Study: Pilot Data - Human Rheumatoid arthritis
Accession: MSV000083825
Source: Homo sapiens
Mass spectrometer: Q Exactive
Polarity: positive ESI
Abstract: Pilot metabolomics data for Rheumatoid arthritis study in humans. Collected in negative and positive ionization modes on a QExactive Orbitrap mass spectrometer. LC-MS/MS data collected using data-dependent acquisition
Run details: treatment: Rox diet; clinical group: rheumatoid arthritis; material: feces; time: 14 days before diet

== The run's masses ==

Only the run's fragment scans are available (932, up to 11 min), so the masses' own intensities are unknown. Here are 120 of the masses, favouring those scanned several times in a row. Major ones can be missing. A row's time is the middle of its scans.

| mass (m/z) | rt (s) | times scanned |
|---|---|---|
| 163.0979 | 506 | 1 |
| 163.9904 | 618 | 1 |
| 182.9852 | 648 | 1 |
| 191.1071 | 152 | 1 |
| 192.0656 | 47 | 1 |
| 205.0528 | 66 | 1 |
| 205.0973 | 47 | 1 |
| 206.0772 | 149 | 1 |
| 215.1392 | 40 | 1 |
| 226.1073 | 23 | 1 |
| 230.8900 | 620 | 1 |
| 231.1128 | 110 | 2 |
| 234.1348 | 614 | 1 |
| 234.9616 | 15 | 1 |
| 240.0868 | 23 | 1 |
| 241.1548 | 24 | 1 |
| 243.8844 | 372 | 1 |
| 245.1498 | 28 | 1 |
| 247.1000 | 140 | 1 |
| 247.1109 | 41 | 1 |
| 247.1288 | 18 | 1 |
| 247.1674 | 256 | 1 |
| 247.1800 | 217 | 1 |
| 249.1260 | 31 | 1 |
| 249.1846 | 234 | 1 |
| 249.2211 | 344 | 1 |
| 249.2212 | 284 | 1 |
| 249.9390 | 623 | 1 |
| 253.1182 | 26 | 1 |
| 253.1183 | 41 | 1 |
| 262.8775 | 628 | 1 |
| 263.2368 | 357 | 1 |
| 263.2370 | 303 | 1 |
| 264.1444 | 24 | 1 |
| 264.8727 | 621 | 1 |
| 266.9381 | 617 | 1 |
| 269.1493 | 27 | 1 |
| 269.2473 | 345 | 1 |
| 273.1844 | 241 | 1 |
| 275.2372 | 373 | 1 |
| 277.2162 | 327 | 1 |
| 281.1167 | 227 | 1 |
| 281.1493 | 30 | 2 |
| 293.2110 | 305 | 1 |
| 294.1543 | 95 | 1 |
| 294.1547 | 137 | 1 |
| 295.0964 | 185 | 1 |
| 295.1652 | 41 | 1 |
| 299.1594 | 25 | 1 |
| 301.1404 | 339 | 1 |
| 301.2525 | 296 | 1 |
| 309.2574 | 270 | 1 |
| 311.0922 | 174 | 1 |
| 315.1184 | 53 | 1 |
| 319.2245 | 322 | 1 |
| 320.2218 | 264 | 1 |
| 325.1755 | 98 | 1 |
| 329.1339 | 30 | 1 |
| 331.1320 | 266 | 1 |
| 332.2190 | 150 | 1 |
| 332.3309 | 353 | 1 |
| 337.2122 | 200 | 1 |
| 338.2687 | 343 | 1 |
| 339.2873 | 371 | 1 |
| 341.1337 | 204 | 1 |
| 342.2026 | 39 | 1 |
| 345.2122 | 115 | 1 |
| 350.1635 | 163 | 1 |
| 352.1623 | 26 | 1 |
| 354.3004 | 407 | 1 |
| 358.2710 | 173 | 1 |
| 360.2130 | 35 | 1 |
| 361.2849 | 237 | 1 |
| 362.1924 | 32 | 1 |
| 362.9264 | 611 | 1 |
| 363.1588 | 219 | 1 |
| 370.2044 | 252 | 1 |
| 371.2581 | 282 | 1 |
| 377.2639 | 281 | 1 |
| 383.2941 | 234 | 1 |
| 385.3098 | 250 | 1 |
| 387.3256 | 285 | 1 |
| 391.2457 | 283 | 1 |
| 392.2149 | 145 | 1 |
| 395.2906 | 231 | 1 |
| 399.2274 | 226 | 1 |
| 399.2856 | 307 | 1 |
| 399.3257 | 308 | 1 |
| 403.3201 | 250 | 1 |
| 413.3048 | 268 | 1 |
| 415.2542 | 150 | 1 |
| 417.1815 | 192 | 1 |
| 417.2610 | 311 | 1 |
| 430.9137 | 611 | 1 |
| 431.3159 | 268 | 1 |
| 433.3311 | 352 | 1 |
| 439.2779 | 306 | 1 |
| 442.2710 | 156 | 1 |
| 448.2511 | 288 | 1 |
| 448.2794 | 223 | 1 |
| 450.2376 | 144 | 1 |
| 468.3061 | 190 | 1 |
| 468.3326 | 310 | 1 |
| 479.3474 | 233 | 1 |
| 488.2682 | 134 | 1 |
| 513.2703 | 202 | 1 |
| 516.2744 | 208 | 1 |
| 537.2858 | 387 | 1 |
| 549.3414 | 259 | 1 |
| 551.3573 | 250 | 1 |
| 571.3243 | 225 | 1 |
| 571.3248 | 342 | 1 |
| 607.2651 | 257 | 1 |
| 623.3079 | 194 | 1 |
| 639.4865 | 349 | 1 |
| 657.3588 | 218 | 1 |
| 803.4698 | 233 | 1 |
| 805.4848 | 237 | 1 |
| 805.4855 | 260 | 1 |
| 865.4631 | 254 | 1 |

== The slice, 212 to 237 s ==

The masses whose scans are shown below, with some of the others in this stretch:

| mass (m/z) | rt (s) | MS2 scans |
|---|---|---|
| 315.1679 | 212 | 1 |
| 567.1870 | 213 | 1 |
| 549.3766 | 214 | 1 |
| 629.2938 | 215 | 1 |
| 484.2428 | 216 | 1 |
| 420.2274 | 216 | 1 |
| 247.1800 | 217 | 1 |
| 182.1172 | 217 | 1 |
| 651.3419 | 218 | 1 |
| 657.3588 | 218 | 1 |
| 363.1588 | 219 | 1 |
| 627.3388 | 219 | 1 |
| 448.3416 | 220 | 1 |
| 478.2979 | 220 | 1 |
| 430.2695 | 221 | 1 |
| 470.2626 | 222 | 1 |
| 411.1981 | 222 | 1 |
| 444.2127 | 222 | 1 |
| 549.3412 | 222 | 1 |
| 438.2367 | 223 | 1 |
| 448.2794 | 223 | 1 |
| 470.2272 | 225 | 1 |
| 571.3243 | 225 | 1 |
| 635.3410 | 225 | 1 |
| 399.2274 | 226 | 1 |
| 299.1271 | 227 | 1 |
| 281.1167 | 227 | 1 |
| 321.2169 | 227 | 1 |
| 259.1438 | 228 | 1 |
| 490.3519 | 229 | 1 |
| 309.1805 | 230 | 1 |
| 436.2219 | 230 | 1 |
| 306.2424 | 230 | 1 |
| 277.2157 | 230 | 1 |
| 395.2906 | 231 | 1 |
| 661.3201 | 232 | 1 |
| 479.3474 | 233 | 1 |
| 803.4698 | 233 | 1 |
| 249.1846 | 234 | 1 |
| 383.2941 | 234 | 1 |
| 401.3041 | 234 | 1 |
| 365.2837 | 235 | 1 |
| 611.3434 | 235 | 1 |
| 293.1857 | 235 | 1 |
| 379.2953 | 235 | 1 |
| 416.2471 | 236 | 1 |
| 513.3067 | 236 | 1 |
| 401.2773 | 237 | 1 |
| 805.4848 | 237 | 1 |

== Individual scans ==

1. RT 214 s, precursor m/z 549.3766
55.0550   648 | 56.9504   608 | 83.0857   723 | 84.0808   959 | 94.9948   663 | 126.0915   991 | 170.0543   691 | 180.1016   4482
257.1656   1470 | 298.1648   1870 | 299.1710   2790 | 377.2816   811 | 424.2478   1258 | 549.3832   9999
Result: Fragments with one fitting formula: 126.0915 C7H12NO+, 84.0808 C5H10N+, 83.0857 C6H11+. Commonly read as 84.0808 (lysine or pipecolate immonium), though other structures fit.

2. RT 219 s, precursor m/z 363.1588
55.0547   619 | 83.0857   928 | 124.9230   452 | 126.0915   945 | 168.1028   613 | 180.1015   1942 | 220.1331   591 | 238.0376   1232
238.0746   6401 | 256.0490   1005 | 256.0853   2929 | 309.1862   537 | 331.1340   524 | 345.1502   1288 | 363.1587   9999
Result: Fragments with one fitting formula: 126.0915 C7H12NO+, 83.0857 C6H11+, 55.0547 C4H7+.

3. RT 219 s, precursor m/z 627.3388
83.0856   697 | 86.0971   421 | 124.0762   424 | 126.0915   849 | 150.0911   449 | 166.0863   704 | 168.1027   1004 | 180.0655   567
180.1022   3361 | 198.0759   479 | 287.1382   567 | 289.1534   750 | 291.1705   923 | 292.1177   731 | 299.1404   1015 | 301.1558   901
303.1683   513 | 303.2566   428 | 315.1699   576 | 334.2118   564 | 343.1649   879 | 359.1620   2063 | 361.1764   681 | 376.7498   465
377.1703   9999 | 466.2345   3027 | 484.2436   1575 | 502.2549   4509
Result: C33H47N4O8+; most likely C33H46N4O8 as [M+H]+. No structure assigned.
Assigned peaks:
  502.2549 C26H36N3O7+ (C7H11NO lost)
  484.2436 C26H34N3O6+ (C7H13NO2 lost)
  466.2345 C26H32N3O5+ (C7H15NO3 lost)
  377.1703 C19H25N2O6+
  361.1764 C19H25N2O5+
  359.1620 C22H21N3O2+•
  343.1649 C19H23N2O4+
  334.2118 C18H28N3O3+
  315.1699 C18H23N2O3+
  301.1558 C17H21N2O3+
  299.1404 C17H19N2O3+
  292.1177 C15H18NO5+
  291.1705 C16H23N2O3+
  287.1382 C16H19N2O3+
  198.0759 C9H12NO4+
  180.1022 C10H14NO2+
  180.0655 C9H10NO3+
  168.1027 C9H14NO2+
  166.0863 C9H12NO2+
  150.0911 C9H12NO+
  126.0915 C7H12NO+
  124.0762 C7H10NO+
  86.0971 C5H12N+
  83.0856 C6H11+

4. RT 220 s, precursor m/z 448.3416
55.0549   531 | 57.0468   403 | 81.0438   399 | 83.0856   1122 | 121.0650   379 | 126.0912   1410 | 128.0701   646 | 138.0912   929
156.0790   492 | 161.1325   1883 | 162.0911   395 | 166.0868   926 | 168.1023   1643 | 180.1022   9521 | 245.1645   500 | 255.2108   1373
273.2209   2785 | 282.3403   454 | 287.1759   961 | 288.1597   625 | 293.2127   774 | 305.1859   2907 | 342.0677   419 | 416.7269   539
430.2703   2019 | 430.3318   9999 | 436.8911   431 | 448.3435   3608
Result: The ion is C27H46NO4+.
Assigned peaks:
  448.3435 precursor
  430.3318 C27H44NO3+ (H2O lost)
  273.2209 C19H29O+ (C8H17NO3 lost)
  255.2108 C19H27+ (C8H19NO4 lost)
  180.1022 C10H14NO2+
  168.1023 C9H14NO2+
  166.0868 C9H12NO2+
  161.1325 C12H17+
  138.0912 C8H12NO+
  128.0701 C6H10NO2+
  126.0912 C7H12NO+
  83.0856 C6H11+
  55.0549 C4H7+

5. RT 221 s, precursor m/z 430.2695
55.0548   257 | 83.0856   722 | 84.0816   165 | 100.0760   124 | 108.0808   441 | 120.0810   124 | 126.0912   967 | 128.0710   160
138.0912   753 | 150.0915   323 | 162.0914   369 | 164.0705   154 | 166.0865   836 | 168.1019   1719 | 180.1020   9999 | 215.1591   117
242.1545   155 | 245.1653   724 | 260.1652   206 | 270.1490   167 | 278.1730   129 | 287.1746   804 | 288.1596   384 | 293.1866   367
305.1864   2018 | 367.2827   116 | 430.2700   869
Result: The ion is C24H36N3O4+.
Assigned peaks:
  430.2700 precursor
  305.1864 C17H25N2O3+ (C7H11NO lost)
  287.1746 C17H23N2O2+ (C7H13NO2 lost)
  245.1653 C15H21N2O+ (C9H15NO3 lost)
  180.1020 C10H14NO2+
  168.1019 C9H14NO2+
  166.0865 C9H12NO2+
  138.0912 C8H12NO+
  126.0912 C7H12NO+
  108.0808 C7H10N+
  83.0856 C6H11+

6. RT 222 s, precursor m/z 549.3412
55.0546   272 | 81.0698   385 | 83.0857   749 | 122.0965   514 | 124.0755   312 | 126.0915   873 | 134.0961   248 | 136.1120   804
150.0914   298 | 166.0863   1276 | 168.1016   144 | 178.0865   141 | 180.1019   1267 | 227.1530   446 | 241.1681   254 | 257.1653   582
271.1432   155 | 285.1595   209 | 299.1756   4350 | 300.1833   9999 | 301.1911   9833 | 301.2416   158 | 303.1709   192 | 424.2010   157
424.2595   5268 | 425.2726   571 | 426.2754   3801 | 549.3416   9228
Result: C32H45N4O4+; most likely C32H44N4O4 as [M+H]+. No structure assigned. Class: Tetrapyrroles and derivatives.
Assigned peaks:
  549.3416 precursor
  426.2754 C25H36N3O3+ (C7H9NO lost)
  424.2595 C25H34N3O3+ (C7H11NO lost)
  301.1911 C18H25N2O2+
  300.1833 C18H24N2O2+•
  299.1756 C18H23N2O2+
  257.1653 C16H21N2O+
  180.1019 C10H14NO2+
  166.0863 C9H12NO2+
  136.1120 C9H14N+
  126.0915 C7H12NO+
  122.0965 C8H12N+
  83.0857 C6H11+

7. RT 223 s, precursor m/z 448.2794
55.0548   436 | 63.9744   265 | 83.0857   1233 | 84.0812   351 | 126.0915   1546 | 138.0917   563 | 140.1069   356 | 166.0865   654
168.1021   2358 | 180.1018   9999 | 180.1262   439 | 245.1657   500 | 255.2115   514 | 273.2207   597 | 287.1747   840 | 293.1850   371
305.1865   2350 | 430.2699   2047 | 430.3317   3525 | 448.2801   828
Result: Tentative composition C24H38N3O5+.
Assigned peaks:
  448.2801 precursor
  430.2699 C24H36N3O4+ (H2O lost)
  305.1865 C17H25N2O3+ (C7H13NO2 lost)
  287.1747 C17H23N2O2+ (C7H15NO3 lost)
  273.2207 C19H29O+ (C5H9N3O4 lost)
  255.2115 C19H27+ (C5H11N3O5 lost)
  245.1657 C15H21N2O+
  180.1018 C10H14NO2+
  168.1021 C9H14NO2+
  166.0865 C9H12NO2+
  138.0917 C8H12NO+
  126.0915 C7H12NO+
  83.0857 C6H11+
  55.0548 C4H7+

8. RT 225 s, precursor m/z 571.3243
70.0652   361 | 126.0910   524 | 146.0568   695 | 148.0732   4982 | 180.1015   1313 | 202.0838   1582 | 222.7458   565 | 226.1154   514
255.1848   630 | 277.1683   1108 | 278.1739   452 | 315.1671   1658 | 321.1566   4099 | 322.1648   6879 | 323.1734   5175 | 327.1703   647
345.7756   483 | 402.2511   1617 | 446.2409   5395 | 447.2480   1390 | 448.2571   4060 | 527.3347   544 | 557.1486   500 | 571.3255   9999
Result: Comes out with scan 6, and together they fit one molecule, C32H44N4O4, as [M+H]+ there and [M+Na]+ here. That would make the ion C32H44N4NaO4+.
Assigned peaks:
  571.3255 precursor
  527.3347 C31H44N4NaO2+ (CO2 lost)
  448.2571 C25H35N3NaO3+ (C7H9NO lost)
  447.2480 C25H34N3NaO3+•
  446.2409 C25H33N3NaO3+ (C7H11NO lost)
  402.2511 C24H33N3NaO+ (C8H11NO3 lost)
  327.1703 C19H23N2O3+
  323.1734 C18H24N2NaO2+
  315.1671 C16H24N2NaO3+
  277.1683 C17H22N2Na+
  255.1848 C17H23N2+
  226.1154 C8H17N3NaO3+
  202.0838 C10H13NNaO2+
  180.1015 C10H14NO2+
  148.0732 C7H11NNaO+
  126.0910 C7H12NO+
  70.0652 C4H8N+

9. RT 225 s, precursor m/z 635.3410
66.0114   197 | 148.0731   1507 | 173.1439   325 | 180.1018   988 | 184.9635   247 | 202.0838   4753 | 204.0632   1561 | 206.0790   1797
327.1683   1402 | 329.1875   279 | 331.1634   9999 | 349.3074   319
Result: Formula candidates: C33H48N4NaO7+ 0.13.

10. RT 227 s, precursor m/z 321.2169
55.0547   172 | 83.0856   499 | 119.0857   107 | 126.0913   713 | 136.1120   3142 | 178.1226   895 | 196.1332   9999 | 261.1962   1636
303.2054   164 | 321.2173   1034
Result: Tentative composition C18H29N2O3+.
Assigned peaks:
  321.2173 precursor
  261.1962 C16H25N2O+ (C2H4O2 lost)
  196.1332 C11H18NO2+ (C7H11NO lost)
  178.1226 C11H16NO+ (C7H13NO2 lost)
  136.1120 C9H14N+ (C9H15NO3 lost)
  126.0913 C7H12NO+ (C11H17NO2 lost)
  83.0856 C6H11+

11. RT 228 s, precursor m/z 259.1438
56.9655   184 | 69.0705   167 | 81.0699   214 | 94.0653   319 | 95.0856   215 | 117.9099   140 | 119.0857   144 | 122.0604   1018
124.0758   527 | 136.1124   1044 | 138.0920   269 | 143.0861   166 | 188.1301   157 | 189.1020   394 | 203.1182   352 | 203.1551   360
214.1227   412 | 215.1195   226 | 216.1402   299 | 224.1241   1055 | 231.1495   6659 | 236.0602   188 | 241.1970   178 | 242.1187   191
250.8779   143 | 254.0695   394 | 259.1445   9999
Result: C15H19N2O2+; most likely C15H18N2O2 as [M+H]+. No structure assigned.
Chance of each structure for C15H18N2O2 [M+H]+:
  0.33 CCC1=C(C)C(=O)NC1=Cc1[nH]c(C=O)c(C)c1C
  0.67 none of these
Assigned peaks:
  259.1445 precursor
  231.1495 C14H19N2O+ (CO lost)
  214.1227 C14H16NO+ (CH3NO lost)
  203.1551 C13H19N2+ (C2O2 lost)
  203.1182 C12H15N2O+ (C3H4O lost)
  189.1020 C11H13N2O+ (C4H6O lost)
  138.0920 C8H12NO+ (C7H7NO lost)
  136.1124 C9H14N+ (C6H5NO2 lost)
  124.0758 C7H10NO+ (C8H9NO lost)
  122.0604 C7H8NO+ (C8H11NO lost)
  94.0653 C6H8N+ (C9H11NO2 lost)

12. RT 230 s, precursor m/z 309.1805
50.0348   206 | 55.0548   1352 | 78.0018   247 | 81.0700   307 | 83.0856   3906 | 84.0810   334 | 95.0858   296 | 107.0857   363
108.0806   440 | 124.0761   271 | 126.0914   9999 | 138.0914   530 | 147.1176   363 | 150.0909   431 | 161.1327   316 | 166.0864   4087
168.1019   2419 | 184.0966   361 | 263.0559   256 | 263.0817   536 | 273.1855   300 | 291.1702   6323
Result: Tentative composition C16H25N2O4+. This spectrum alone may not be enough to confirm it.
Assigned peaks:
  291.1702 C16H23N2O3+ (H2O lost)
  168.1019 C9H14NO2+ (C7H11NO2 lost)
  166.0864 C9H12NO2+ (C7H13NO2 lost)
  150.0909 C9H12NO+ (C7H13NO3 lost)
  138.0914 C8H12NO+ (C8H13NO3 lost)
  126.0914 C7H12NO+ (C9H13NO3 lost)
  108.0806 C7H10N+
  83.0856 C6H11+
  55.0548 C4H7+

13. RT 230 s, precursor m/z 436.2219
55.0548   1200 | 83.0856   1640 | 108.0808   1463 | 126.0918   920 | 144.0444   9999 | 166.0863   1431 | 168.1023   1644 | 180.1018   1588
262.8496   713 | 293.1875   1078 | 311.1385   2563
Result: The ion is C25H30N3O4+.
Assigned peaks:
  311.1385 C18H19N2O3+ (C7H11NO lost)
  180.1018 C10H14NO2+
  168.1023 C9H14NO2+
  166.0863 C9H12NO2+
  144.0444 C9H6NO+
  126.0918 C7H12NO+
  108.0808 C7H10N+
  83.0856 C6H11+
  55.0548 C4H7+

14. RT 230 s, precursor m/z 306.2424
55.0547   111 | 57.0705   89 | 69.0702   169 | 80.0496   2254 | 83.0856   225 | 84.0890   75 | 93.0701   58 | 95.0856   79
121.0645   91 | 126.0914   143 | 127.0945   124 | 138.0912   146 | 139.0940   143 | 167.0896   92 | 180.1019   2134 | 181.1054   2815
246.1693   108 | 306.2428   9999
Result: The ion is C19H32NO2+.
Chance of each structure for C19H32NO2 [M]+:
  0.27 14-pyridin-1-ium-1-yltetradecanoic acid, O=C(O)CCCCCCCCCCCCC[n+]1ccccc1
  0.73 none of these
Assigned peaks:
  306.2428 precursor
  180.1019 C10H14NO2+ (C9H18 lost)
  138.0912 C8H12NO+ (C11H20O lost)
  126.0914 C7H12NO+ (C12H20O lost)
  83.0856 C6H11+
  80.0496 C5H6N+
  69.0702 C5H9+

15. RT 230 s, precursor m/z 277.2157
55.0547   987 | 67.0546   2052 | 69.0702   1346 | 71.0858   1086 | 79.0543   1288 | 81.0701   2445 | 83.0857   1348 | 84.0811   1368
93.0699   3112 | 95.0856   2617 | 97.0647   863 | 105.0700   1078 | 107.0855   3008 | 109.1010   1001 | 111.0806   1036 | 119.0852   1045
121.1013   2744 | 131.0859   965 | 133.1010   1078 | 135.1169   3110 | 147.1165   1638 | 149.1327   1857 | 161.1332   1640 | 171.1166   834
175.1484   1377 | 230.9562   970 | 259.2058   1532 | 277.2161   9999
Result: Precursor loses H2O to 259.2058. Fragments with one fitting formula: 161.1332 C12H17+, 149.1327 C11H17+, 147.1165 C11H15+, 135.1169 C10H15+, 133.1010 C10H13+, 131.0859 C10H11+, 121.1013 C9H13+, 119.0852 C9H11+, 111.0806 C7H11O+, 109.1010 C8H13+, 107.0855 C8H11+, 105.0700 C8H9+, 97.0647 C6H9O+, 95.0856 C7H11+, 93.0699 C7H9+, 84.0811 C5H10N+, 83.0857 C6H11+, 81.0701 C6H9+, 79.0543 C6H7+, 71.0858 C5H11+, 69.0702 C5H9+, 67.0546 C5H7+, 55.0547 C4H7+. Commonly read as 84.0811 (lysine or pipecolate immonium), though other structures fit.

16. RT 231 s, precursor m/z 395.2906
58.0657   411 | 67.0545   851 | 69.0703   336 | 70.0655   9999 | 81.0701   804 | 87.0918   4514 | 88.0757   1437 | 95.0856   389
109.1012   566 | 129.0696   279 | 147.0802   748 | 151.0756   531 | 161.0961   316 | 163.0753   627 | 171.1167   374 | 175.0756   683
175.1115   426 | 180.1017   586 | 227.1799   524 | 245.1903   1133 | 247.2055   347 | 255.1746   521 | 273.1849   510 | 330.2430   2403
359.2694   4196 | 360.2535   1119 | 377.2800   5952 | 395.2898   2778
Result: C22H39N2O4+; most likely C22H38N2O4 as [M+H]+. No structure assigned.
Assigned peaks:
  395.2898 precursor
  377.2800 C22H37N2O3+ (H2O lost)
  360.2535 C22H34NO3+ (H2O + NH3 lost)
  359.2694 C22H35N2O2+ (2 H2O lost)
  330.2430 C21H32NO2+
  245.1903 C17H25O+ (C5H14N2O3 lost)
  180.1017 C10H14NO2+
  175.1115 C12H15O+
  175.0756 C11H11O2+
  163.0753 C10H11O2+
  151.0756 C9H11O2+
  147.0802 C10H11O+
  109.1012 C8H13+
  88.0757 C4H10NO+
  87.0918 C4H11N2+
  81.0701 C6H9+
  70.0655 C4H8N+
  67.0545 C5H7+
  58.0657 C3H8N+

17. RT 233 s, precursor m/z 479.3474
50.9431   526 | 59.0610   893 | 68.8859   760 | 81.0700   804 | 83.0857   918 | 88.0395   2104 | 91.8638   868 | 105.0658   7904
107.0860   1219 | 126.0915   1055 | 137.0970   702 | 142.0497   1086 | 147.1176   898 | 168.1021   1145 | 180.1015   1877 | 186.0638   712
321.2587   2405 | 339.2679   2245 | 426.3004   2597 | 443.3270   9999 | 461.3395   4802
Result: C27H47N2O5+; most likely C27H46N2O5 as [M+H]+. No structure assigned.
Assigned peaks:
  461.3395 C27H45N2O4+ (H2O lost)
  443.3270 C27H43N2O3+ (2 H2O lost)
  426.3004 C27H40NO3+ (2 H2O + NH3 lost)
  339.2679 C24H35O+
  321.2587 C24H33+
  180.1015 C10H14NO2+
  168.1021 C9H14NO2+
  147.1176 C11H15+
  142.0497 C6H8NO3+
  137.0970 C9H13O+
  126.0915 C7H12NO+
  107.0860 C8H11+
  105.0658 C3H9N2O2+
  88.0395 C3H6NO2+
  83.0857 C6H11+
  81.0700 C6H9+
  59.0610 C2H7N2+

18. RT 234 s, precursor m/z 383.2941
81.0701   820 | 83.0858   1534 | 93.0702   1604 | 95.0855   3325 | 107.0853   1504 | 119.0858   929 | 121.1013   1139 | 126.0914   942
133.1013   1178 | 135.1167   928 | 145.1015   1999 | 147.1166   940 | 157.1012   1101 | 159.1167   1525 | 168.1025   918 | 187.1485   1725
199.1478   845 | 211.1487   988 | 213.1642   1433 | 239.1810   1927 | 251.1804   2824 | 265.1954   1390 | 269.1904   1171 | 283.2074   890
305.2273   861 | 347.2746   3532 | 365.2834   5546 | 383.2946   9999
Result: The ion is C26H39O2+.
Assigned peaks:
  383.2946 precursor
  365.2834 C26H37O+ (H2O lost)
  347.2746 C26H35+ (2 H2O lost)
  305.2273 C23H29+
  269.1904 C19H25O+ (C7H14O lost)
  265.1954 C20H25+ (C6H14O2 lost)
  251.1804 C19H23+ (C7H16O2 lost)
  213.1642 C16H21+ (C10H18O2 lost)
  211.1487 C16H19+ (C10H20O2 lost)
  199.1478 C15H19+ (C11H20O2 lost)
  187.1485 C14H19+ (C12H20O2 lost)
  159.1167 C12H15+
  157.1012 C12H13+
  147.1166 C11H15+
  145.1015 C11H13+
  135.1167 C10H15+
  133.1013 C10H13+
  121.1013 C9H13+
  119.0858 C9H11+
  107.0853 C8H11+
  95.0855 C7H11+
  93.0702 C7H9+
  83.0858 C6H11+
  81.0701 C6H9+

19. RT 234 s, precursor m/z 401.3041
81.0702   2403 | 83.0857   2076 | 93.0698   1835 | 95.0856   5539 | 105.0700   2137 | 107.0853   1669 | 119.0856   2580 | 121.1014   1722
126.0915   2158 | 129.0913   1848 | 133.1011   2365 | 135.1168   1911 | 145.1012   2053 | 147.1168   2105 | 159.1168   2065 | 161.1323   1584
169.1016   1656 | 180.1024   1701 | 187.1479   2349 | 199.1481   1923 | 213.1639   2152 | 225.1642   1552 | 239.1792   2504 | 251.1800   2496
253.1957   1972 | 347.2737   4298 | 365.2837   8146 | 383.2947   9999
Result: The ion is C26H41O3+. Class: Steroids and steroid derivatives.
Assigned peaks:
  383.2947 C26H39O2+ (H2O lost)
  365.2837 C26H37O+ (2 H2O lost)
  347.2737 C26H35+ (3 H2O lost)
  253.1957 C19H25+ (C7H16O3 lost)
  239.1792 C18H23+ (C8H18O3 lost)
  225.1642 C17H21+ (C9H20O3 lost)
  213.1639 C16H21+ (C10H20O3 lost)
  199.1481 C15H19+
  187.1479 C14H19+
  169.1016 C13H13+
  161.1323 C12H17+
  159.1168 C12H15+
  147.1168 C11H15+
  145.1012 C11H13+
  135.1168 C10H15+
  133.1011 C10H13+
  129.0913 C7H13O2+
  121.1014 C9H13+
  119.0856 C9H11+
  107.0853 C8H11+
  105.0700 C8H9+
  95.0856 C7H11+
  93.0698 C7H9+
  83.0857 C6H11+
  81.0702 C6H9+

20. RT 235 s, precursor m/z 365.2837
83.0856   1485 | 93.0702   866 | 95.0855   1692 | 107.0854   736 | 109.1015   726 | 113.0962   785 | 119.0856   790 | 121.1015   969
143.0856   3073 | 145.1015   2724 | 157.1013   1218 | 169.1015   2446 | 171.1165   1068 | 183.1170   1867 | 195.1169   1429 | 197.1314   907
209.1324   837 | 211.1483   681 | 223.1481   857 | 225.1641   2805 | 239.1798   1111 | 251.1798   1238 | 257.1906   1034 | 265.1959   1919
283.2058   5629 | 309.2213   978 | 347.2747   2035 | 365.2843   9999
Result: The ion is C26H37O+.
Assigned peaks:
  365.2843 precursor
  347.2747 C26H35+ (H2O lost)
  309.2213 C22H29O+ (C4H8 lost)
  283.2058 C20H27O+ (C6H10 lost)
  265.1959 C20H25+ (C6H12O lost)
  257.1906 C18H25O+ (C8H12 lost)
  251.1798 C19H23+ (C7H14O lost)
  239.1798 C18H23+ (C8H14O lost)
  225.1641 C17H21+ (C9H16O lost)
  223.1481 C17H19+ (C9H18O lost)
  211.1483 C16H19+ (C10H18O lost)
  209.1324 C16H17+ (C10H20O lost)
  195.1169 C15H15+ (C11H22O lost)
  183.1170 C14H15+ (C12H22O lost)
  171.1165 C13H15+ (C13H22O lost)
  169.1015 C13H13+ (C13H24O lost)
  157.1013 C12H13+
  145.1015 C11H13+
  143.0856 C11H11+
  121.1015 C9H13+
  119.0856 C9H11+
  113.0962 C7H13O+
  109.1015 C8H13+
  107.0854 C8H11+
  95.0855 C7H11+
  93.0702 C7H9+
  83.0856 C6H11+

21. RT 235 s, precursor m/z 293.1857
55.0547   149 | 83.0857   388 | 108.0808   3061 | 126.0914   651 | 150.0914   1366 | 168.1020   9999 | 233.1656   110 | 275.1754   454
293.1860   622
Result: The ion is C16H25N2O3+.
Assigned peaks:
  293.1860 precursor
  275.1754 C16H23N2O2+ (H2O lost)
  168.1020 C9H14NO2+ (C7H11NO lost)
  150.0914 C9H12NO+ (C7H13NO2 lost)
  126.0914 C7H12NO+ (C9H13NO2 lost)
  108.0808 C7H10N+ (C9H15NO3 lost)

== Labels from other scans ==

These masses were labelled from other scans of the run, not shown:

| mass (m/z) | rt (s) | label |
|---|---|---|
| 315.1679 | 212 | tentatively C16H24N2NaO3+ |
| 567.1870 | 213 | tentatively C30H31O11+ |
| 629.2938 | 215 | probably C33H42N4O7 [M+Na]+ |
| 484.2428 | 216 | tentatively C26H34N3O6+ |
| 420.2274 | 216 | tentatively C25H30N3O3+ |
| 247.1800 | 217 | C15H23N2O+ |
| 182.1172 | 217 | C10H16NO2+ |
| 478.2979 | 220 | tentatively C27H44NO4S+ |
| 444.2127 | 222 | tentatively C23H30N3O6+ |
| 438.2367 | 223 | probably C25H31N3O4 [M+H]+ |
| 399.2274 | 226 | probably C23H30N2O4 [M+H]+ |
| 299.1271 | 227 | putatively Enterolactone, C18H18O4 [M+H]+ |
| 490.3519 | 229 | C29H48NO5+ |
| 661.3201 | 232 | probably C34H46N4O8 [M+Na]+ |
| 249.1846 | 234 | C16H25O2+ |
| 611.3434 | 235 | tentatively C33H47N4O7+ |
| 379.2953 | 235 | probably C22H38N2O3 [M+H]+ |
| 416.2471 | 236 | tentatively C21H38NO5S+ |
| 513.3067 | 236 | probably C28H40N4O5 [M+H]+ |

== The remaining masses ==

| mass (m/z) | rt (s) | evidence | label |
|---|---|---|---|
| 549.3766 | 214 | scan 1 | unknown |
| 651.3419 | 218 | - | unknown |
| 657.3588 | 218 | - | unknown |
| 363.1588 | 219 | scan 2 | unknown |
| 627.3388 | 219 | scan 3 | probably C33H46N4O8 [M+H]+ |
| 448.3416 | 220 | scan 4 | C27H46NO4+ |
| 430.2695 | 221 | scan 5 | C24H36N3O4+ |
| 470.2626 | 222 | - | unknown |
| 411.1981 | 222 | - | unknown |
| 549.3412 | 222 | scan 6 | probably C32H44N4O4 [M+H]+ |
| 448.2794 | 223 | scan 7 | tentatively C24H38N3O5+ |
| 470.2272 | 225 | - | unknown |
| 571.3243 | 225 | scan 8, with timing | probably [M+Na]+ of the molecule that gives 549.3412 (C32H44N4O4) |
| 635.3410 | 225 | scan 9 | unknown |
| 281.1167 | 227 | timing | probably [M+H-H2O]+ of the molecule that gives 299.1271 (putatively Enterolactone) |
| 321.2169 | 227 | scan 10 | tentatively C18H29N2O3+ |
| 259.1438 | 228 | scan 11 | probably C15H18N2O2 [M+H]+ |
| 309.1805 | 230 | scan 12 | tentatively C16H25N2O4+ |
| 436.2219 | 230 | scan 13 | C25H30N3O4+ |
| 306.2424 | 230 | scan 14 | C19H32NO2+ |
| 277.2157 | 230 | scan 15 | unknown |
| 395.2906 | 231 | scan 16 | probably C22H38N2O4 [M+H]+ |
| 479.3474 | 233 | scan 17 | probably C27H46N2O5 [M+H]+ |
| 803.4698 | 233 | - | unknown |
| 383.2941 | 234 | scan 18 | C26H39O2+ |
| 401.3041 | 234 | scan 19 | C26H41O3+ |
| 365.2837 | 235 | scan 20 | C26H37O+ |
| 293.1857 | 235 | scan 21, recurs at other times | C16H25N2O3+ (perhaps background, or a peak's tail) |
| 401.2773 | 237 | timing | probably [M+Na]+ of the molecule that gives 379.2953 (C22H38N2O3) |
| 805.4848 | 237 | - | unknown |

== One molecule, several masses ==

- At 222 s, 2 masses probably come from one molecule, C32H44N4O4: 549.3412 [M+H]+ and 571.3243 [M+Na]+.
- At 227 s, 2 masses probably come from one molecule, putatively Enterolactone (C18H18O4): 299.1271 [M+H]+ and 281.1167 [M+H-H2O]+.
- At 235 s, 2 masses probably come from one molecule, C22H38N2O3: 379.2953 [M+H]+ and 401.2773 [M+Na]+.